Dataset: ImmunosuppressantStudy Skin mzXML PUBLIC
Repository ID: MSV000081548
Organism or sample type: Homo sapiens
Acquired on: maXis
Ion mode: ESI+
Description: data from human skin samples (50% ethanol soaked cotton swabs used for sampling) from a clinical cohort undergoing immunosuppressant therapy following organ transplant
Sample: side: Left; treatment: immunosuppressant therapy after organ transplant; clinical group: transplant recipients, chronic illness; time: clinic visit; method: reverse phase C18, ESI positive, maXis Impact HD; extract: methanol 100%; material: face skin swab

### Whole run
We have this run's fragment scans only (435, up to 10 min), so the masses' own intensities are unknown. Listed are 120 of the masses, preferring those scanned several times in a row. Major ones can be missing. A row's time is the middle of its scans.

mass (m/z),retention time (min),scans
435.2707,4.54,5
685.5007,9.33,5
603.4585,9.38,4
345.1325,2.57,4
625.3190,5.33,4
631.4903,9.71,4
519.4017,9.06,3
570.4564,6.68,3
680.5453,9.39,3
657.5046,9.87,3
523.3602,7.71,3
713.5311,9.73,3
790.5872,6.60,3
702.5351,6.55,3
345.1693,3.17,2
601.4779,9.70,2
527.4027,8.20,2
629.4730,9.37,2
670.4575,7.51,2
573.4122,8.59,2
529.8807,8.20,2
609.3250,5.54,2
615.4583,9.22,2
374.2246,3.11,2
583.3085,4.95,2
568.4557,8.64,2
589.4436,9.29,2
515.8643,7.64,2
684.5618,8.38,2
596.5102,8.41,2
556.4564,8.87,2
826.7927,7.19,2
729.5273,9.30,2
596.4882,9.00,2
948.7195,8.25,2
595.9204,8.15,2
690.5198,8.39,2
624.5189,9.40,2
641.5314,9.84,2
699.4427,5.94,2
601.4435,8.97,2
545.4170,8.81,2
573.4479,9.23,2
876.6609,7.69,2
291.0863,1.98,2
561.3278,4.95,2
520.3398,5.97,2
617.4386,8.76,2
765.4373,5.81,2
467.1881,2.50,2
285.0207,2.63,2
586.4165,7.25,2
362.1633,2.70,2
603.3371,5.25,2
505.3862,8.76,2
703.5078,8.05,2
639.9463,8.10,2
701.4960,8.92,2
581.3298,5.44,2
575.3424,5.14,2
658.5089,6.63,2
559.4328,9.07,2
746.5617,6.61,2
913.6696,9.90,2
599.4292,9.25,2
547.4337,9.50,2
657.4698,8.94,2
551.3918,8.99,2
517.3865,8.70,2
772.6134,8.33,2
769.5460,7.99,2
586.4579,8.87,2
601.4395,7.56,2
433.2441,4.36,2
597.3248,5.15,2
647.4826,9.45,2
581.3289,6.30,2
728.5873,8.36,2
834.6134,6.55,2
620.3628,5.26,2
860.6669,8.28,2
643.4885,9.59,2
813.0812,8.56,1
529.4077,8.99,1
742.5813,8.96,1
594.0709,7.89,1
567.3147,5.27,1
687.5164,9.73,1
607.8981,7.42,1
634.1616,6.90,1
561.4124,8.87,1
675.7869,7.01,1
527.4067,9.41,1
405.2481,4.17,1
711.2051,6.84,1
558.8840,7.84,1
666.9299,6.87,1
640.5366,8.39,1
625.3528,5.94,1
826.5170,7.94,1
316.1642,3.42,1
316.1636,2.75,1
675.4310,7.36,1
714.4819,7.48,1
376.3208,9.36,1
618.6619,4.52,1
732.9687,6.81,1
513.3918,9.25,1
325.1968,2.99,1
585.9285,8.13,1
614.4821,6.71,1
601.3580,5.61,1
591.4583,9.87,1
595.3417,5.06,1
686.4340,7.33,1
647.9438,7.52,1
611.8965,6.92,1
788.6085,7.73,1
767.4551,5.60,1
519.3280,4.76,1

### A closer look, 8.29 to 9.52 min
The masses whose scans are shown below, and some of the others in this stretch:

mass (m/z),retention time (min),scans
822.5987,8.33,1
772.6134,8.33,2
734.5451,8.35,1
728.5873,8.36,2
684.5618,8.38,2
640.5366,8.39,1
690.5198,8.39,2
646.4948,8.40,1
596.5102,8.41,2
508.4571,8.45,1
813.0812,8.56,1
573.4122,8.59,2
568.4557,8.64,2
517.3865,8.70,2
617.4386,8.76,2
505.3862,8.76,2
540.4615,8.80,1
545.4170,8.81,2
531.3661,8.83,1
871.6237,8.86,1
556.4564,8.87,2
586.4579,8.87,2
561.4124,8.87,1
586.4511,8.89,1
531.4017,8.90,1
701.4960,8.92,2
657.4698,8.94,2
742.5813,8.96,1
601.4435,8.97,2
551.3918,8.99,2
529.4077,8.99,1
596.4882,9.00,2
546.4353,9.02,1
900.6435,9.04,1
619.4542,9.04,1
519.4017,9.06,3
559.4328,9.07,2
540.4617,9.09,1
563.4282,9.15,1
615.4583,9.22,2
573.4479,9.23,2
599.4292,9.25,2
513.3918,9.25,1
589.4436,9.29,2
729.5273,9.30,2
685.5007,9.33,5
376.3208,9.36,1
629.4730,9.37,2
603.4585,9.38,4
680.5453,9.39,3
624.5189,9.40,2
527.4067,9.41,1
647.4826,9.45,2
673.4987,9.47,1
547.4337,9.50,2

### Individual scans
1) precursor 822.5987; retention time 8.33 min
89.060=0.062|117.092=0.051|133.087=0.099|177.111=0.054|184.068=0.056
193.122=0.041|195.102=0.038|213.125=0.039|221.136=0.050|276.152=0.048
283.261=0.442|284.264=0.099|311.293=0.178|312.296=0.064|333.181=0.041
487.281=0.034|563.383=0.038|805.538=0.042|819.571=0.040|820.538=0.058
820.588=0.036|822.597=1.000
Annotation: Fragments with one fitting formula: 117.092 C6H13O2+, 89.060 C4H9O2+.

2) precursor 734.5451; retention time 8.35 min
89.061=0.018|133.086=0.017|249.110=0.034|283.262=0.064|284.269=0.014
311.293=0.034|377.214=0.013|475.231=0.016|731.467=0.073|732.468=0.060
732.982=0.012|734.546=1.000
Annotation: Fragments with one fitting formula: 89.061 C4H9O2+.

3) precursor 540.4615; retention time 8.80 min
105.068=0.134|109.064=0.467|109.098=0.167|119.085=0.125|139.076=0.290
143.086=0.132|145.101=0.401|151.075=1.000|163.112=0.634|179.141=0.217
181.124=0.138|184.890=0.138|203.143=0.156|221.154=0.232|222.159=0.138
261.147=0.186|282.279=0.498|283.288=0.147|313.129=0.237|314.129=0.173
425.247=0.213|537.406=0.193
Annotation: Ion formula probably C32H62NO5+. Another ion of the same compound would help confirm this. (p = 0.89).
Peak formulas, by exact mass:
- 119.085 = C9H11+
- 139.076 = C8H11O2+
- 143.086 = C11H11+
- 145.101 = C11H13+
- 151.075 = C9H11O2+
- 163.112 = C11H15O+
- 203.143 = C14H19O+
- 221.154 = C14H21O2+
- 261.147 = C16H21O3+
- 282.279 = C18H36NO+

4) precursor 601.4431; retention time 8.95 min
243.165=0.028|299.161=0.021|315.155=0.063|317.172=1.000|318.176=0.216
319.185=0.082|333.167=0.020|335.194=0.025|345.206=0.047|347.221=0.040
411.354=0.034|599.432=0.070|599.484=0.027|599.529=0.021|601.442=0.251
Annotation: Ion formula probably C37H61O6+. This scan alone may not settle the call.

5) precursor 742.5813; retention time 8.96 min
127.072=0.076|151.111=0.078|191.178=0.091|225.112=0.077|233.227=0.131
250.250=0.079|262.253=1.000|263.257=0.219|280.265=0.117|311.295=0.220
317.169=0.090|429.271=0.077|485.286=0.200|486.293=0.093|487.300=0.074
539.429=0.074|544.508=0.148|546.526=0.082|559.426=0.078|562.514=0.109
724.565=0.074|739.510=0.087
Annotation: Probably HexCer 36:2;O3, C42H79NO9, as [M+H]+. (p = 0.80).
Peak formulas, by exact mass:
- 151.111 = C10H15O+
- 225.112 = C12H17O4+
- 233.227 = C17H29+
- 262.253 = C18H32N+
- 280.265 = C18H34NO+
- 311.295 = C20H39O2+
- 539.429 = C32H59O6+
- 544.508 = C36H66NO2+
- 546.526 = C36H68NO2+
- 562.514 = C40H66O+•

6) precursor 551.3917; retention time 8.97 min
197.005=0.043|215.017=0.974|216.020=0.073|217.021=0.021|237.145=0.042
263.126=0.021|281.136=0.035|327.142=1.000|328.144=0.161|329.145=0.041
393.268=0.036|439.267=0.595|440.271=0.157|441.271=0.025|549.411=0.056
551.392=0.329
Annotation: C30H56NaO7+; most likely C30H56O7 as [M+Na]+. No structure assigned. (p = 0.84).
Chance of each structure for C30H56O7 [M+Na]+:
- tris(2-ethylhexyl) 2-hydroxypropane-1,2,3-tricarboxylate, CCCCC(CC)COC(=O)CC(O)(CC(=O)OCC(CC)CCCC)C(=O)OCC(CC)CCCC 0.10
- trioctan-3-yl 2-hydroxypropane-1,2,3-tricarboxylate, CCCCCC(CC)OC(=O)CC(O)(CC(=O)OC(CC)CCCCC)C(=O)OC(CC)CCCCC 0.07
- CC(C)(C)CC(C)(C)OC(=O)CC(O)(CC(=O)OC(C)(C)CC(C)(C)C)C(=O)OC(C)(C)CC(C)(C)C 0.06
- trioctan-4-yl 2-hydroxypropane-1,2,3-tricarboxylate, CCCCC(CCC)OC(=O)CC(O)(CC(=O)OC(CCC)CCCC)C(=O)OC(CCC)CCCC 0.05
- trioctan-2-yl 2-hydroxypropane-1,2,3-tricarboxylate, CCCCCCC(C)OC(=O)CC(O)(CC(=O)OC(C)CCCCCC)C(=O)OC(C)CCCCCC 0.04
- none of these 0.68
Peak formulas, by exact mass:
- 197.005 = C6H6NaO6+
- 215.017 = C6H8NaO7+
- 237.145 = C12H22NaO3+
- 327.142 = C14H24NaO7+
- 439.267 = C22H40NaO7+
- 551.392 = C30H56NaO7+ precursor

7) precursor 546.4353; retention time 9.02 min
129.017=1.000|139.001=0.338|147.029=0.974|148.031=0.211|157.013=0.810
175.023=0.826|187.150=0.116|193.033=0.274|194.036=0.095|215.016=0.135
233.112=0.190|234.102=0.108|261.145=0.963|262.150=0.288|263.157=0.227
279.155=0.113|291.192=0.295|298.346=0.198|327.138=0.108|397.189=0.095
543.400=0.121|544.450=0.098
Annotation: Comes out with scan 6, and together they fit one molecule, C30H56O7, as [M+Na]+ there and [M+NH4]+ here. So this ion is probably C30H60NO7+.
Peak formulas, by exact mass:
- 129.017 = C5H5O4+
- 147.029 = C5H7O5+
- 157.013 = C6H5O5+
- 175.023 = C6H7O6+
- 193.033 = C6H9O7+
- 298.346 = C20H44N+

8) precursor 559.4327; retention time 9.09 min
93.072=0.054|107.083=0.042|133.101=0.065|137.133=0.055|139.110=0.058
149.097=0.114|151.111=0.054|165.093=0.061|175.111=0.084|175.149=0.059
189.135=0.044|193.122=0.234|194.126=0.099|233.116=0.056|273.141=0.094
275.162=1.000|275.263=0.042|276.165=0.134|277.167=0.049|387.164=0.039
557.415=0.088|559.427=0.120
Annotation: Ion formula probably C33H60NaO5+. This scan alone may not settle the call. (p = 0.76).
Peak formulas, by exact mass:
- 137.133 = C10H17+
- 139.110 = C7H16NaO+
- 149.097 = C10H13O+
- 151.111 = C10H15O+
- 175.111 = C12H15O+
- 175.149 = C13H19+
- 193.122 = C12H17O2+
- 275.162 = C15H24NaO3+

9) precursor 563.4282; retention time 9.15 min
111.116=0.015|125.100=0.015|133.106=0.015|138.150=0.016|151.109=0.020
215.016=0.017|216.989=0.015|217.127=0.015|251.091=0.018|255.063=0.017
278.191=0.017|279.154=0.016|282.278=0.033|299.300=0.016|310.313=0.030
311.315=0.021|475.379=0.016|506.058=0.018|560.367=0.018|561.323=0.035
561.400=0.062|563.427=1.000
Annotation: Fragments with one fitting formula: 111.116 C8H15+.

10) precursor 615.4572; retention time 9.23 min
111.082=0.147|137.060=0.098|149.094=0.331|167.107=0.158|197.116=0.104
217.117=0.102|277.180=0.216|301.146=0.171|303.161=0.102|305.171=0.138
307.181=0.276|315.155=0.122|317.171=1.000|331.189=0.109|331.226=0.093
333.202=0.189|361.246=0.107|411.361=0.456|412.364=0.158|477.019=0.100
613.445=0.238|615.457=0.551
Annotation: Not annotated.

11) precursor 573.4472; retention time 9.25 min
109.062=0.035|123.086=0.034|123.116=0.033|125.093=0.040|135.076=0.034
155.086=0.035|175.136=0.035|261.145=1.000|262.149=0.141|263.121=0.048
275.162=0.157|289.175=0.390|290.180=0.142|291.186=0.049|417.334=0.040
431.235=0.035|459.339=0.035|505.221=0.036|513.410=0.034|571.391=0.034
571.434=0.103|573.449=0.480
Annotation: Ion formula probably C36H61O5+. This scan alone may not settle the call. Much of the strong signal is not assigned to this ion.

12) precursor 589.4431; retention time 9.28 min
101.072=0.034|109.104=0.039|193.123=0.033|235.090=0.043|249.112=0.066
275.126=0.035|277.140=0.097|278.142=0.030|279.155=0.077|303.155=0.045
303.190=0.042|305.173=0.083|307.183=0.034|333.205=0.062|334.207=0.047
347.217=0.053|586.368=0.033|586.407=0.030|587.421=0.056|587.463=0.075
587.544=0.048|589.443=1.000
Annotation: Ion formula probably C36H61O6+. This scan alone may not settle the call.

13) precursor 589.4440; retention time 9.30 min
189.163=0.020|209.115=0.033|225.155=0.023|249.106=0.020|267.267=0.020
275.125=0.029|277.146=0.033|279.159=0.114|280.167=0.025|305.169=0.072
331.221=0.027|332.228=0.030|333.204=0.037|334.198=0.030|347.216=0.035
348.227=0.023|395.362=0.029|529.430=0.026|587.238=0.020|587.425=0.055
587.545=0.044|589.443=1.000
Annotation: Ion formula probably C36H61O6+. This scan alone may not settle the call.

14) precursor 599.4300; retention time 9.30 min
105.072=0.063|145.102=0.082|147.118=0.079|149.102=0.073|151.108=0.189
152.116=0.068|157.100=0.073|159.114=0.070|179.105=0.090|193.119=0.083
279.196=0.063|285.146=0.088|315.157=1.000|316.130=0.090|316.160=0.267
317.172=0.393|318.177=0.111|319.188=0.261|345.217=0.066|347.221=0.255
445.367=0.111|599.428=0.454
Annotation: Fragments with one fitting formula: 151.108 C5H15N2O3+.

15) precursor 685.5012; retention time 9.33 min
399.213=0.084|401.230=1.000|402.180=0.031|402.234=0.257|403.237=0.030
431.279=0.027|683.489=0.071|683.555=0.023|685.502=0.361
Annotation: Ion formula probably C40H70NaO7+. (p = 0.64).
Peak formulas, by exact mass:
- 399.213 = C22H32NaO5+
- 401.230 = C22H34NaO5+
- 685.502 = C40H70NaO7+ precursor

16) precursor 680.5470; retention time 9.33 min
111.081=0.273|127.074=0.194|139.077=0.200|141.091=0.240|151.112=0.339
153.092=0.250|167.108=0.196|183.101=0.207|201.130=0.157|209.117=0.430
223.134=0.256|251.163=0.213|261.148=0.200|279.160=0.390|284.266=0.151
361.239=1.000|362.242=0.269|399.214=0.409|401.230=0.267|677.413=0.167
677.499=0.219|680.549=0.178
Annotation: Fragments with one fitting formula: 151.112 C10H15O+.

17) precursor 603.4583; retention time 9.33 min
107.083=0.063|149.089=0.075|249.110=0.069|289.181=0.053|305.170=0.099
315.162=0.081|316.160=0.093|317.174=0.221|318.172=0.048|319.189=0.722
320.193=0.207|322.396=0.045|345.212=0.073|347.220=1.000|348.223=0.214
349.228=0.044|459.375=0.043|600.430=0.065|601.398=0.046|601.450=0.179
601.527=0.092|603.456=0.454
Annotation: Ion formula probably C37H63O6+. This scan alone may not settle the call. (p = 0.60).
Peak formulas, by exact mass:
- 289.181 = C18H25O3+
- 317.174 = C19H25O4+
- 319.189 = C19H27O4+
- 347.220 = C21H31O4+

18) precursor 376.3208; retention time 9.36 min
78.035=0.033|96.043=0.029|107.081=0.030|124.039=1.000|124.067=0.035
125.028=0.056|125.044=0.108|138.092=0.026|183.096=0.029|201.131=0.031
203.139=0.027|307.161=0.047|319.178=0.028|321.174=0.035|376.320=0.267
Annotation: Ion formula probably C24H42NO2+. This scan alone may not settle the call. (p = 0.73).
Chance of each structure for C24H41NO2 [M+H]+:
- octadecyl pyridine-4-carboxylate, CCCCCCCCCCCCCCCCCCOC(=O)c1ccncc1 0.06
- 16-methylheptadecyl pyridine-4-carboxylate, CC(C)CCCCCCCCCCCCCCCOC(=O)c1ccncc1 0.03
- 6,10,14-trimethylpentadecan-2-yl pyridine-3-carboxylate, CC(C)CCCC(C)CCCC(C)CCCC(C)OC(=O)c1cccnc1 0.03
- none of these 0.88
Peak formulas, by exact mass:
- 124.039 = C6H6NO2+
- 376.320 = C24H42NO2+ precursor

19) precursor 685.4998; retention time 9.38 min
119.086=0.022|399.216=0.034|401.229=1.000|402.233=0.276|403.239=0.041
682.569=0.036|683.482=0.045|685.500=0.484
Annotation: Ion formula probably C40H70NaO7+. (p = 0.64).
Peak formulas, by exact mass:
- 401.229 = C22H34NaO5+
- 685.500 = C40H70NaO7+ precursor

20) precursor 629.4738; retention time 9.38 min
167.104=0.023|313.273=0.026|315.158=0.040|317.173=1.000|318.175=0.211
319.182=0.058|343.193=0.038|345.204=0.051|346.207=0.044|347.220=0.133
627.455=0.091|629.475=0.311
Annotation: Ion formula probably C37H66NaO6+. Another ion of the same compound would help confirm this. (p = 0.72).
Peak formulas, by exact mass:
- 317.173 = C17H26NaO4+
- 629.475 = C37H66NaO6+ precursor

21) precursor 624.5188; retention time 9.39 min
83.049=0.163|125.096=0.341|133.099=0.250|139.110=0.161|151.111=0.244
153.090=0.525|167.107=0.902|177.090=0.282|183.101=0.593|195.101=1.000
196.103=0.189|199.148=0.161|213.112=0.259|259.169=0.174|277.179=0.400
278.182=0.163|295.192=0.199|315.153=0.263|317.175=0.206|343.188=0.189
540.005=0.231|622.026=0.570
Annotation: Ion formula probably C37H70NO6+. (p = 0.52).
Peak formulas, by exact mass:
- 83.049 = C5H7O+
- 125.096 = C8H13O+
- 151.111 = C10H15O+
- 167.107 = C10H15O2+
- 183.101 = C10H15O3+
- 195.101 = C11H15O3+
- 199.148 = C15H19+
- 213.112 = C11H17O4+
- 259.169 = C17H23O2+
- 277.179 = C17H25O3+
- 295.192 = C17H27O4+
- 317.175 = C19H25O4+

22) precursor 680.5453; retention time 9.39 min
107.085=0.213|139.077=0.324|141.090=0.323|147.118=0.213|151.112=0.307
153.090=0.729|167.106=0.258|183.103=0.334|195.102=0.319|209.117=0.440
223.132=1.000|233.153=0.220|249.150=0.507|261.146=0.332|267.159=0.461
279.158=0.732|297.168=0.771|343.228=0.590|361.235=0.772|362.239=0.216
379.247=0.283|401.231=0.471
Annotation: Fragments with one fitting formula: 107.085 C8H11+.

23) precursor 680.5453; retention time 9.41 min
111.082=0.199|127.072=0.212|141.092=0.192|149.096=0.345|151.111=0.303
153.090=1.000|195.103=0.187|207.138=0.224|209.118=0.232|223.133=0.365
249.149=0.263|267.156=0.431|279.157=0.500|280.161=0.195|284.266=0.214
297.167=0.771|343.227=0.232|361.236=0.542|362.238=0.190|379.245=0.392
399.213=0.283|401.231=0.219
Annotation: Fragments with one fitting formula: 141.092 C8H13O2+.

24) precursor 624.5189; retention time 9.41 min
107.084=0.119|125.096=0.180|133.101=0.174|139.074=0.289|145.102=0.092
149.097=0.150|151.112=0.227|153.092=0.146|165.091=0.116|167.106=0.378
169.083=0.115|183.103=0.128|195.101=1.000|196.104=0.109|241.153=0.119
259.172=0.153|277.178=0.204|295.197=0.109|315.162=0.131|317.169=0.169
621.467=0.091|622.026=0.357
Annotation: Ion formula probably C37H70NO6+. (p = 0.67).
Peak formulas, by exact mass:
- 125.096 = C8H13O+
- 149.097 = C10H13O+
- 151.112 = C10H15O+
- 153.092 = C9H13O2+
- 165.091 = C10H13O2+
- 167.106 = C10H15O2+
- 183.103 = C10H15O3+
- 195.101 = C11H15O3+
- 277.178 = C17H25O3+

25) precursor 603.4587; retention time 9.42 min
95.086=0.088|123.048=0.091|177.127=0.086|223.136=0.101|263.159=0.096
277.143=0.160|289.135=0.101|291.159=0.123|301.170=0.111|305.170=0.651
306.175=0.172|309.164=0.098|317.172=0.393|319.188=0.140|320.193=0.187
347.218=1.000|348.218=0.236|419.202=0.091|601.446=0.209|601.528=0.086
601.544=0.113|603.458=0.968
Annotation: Ion formula probably C35H64NaO6+.

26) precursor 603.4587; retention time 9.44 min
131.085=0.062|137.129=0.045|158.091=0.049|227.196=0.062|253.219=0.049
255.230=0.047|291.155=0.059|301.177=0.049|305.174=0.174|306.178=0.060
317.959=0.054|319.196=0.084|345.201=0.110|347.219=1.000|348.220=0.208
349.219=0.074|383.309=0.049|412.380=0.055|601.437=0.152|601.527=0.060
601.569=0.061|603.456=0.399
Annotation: Ion formula probably C35H64NaO6+. (p = 0.67).
Peak formulas, by exact mass:
- 131.085 = C10H11+
- 291.155 = C15H24NaO4+
- 301.177 = C17H26NaO3+
- 347.219 = C19H32NaO4+
- 603.456 = C35H64NaO6+ precursor

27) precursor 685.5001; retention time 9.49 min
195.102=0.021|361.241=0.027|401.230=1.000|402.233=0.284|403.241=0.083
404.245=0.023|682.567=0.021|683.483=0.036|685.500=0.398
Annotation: Ion formula probably C40H70NaO7+. (p = 0.64).
Peak formulas, by exact mass:
- 401.230 = C22H34NaO5+
- 685.500 = C40H70NaO7+ precursor

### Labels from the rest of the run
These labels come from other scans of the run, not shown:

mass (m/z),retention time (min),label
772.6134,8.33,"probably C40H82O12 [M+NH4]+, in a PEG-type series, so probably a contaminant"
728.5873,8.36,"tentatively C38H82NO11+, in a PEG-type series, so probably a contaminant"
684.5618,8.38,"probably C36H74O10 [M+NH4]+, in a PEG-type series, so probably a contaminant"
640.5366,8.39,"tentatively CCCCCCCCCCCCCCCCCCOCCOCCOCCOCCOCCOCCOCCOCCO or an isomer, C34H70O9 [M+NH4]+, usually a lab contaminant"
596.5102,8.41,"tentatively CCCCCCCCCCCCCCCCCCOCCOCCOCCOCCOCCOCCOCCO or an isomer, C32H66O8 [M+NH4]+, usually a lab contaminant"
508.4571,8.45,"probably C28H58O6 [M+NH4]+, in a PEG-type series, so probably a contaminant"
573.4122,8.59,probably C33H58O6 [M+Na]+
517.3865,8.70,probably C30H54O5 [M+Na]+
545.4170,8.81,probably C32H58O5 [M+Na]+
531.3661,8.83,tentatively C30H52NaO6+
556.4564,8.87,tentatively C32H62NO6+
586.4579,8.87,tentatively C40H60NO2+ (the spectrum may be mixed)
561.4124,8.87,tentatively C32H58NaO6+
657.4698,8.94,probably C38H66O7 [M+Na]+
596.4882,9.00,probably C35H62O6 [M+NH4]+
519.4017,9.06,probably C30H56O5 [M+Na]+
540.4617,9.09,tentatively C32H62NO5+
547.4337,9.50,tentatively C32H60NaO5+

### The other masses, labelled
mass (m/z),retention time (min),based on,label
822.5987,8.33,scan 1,not assigned
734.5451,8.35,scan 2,not assigned
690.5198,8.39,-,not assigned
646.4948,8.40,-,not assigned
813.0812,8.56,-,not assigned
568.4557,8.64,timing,probably [M+NH4]+ of the molecule that gives 573.4122 (C33H58O6)
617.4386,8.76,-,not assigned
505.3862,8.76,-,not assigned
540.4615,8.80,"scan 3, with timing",probably [M+NH4]+ of the molecule that gives 545.4170 (C32H58O5)
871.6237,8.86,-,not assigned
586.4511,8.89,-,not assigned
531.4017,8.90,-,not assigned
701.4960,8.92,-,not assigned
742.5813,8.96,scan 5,"likely HexCer 36:2;O3, C42H79NO9 [M+H]+"
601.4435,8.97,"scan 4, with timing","tentatively C37H61O6+, though it may just be [M+Na]+ of the molecule that gives 596.4882 (C35H62O6)"
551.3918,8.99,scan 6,probably C30H56O7 [M+Na]+
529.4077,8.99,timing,probably [M+H]+ of the molecule that gives 551.3918 (C30H56O7)
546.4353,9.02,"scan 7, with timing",probably [M+NH4]+ of the molecule that gives 551.3918 (C30H56O7)
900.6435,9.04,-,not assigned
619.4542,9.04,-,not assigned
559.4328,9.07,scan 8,tentatively C33H60NaO5+
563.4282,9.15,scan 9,not assigned
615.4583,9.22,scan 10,not assigned
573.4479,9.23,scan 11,tentatively C36H61O5+ (the spectrum may be mixed)
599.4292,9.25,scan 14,not assigned
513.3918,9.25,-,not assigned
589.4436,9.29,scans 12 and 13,tentatively C36H61O6+
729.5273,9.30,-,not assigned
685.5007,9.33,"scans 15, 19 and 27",tentatively C40H70NaO7+
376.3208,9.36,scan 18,tentatively C24H42NO2+
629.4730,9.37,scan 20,tentatively C37H66NaO6+
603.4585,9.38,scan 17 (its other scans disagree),tentatively C37H63O6+
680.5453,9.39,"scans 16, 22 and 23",not assigned
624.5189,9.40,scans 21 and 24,tentatively C37H70NO6+
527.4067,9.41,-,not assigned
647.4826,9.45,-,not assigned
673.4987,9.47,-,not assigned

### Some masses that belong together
- At 8.59 min, 2 masses probably come from one molecule, C33H58O6: 573.4122 [M+Na]+ and 568.4557 [M+NH4]+.
- At 8.81 min, 2 masses probably come from one molecule, C32H58O5: 545.4170 [M+Na]+ and 540.4615 [M+NH4]+.
- At 8.99 min, 3 masses probably come from one molecule, C30H56O7: 551.3918 [M+Na]+, 529.4077 [M+H]+ and 546.4353 [M+NH4]+.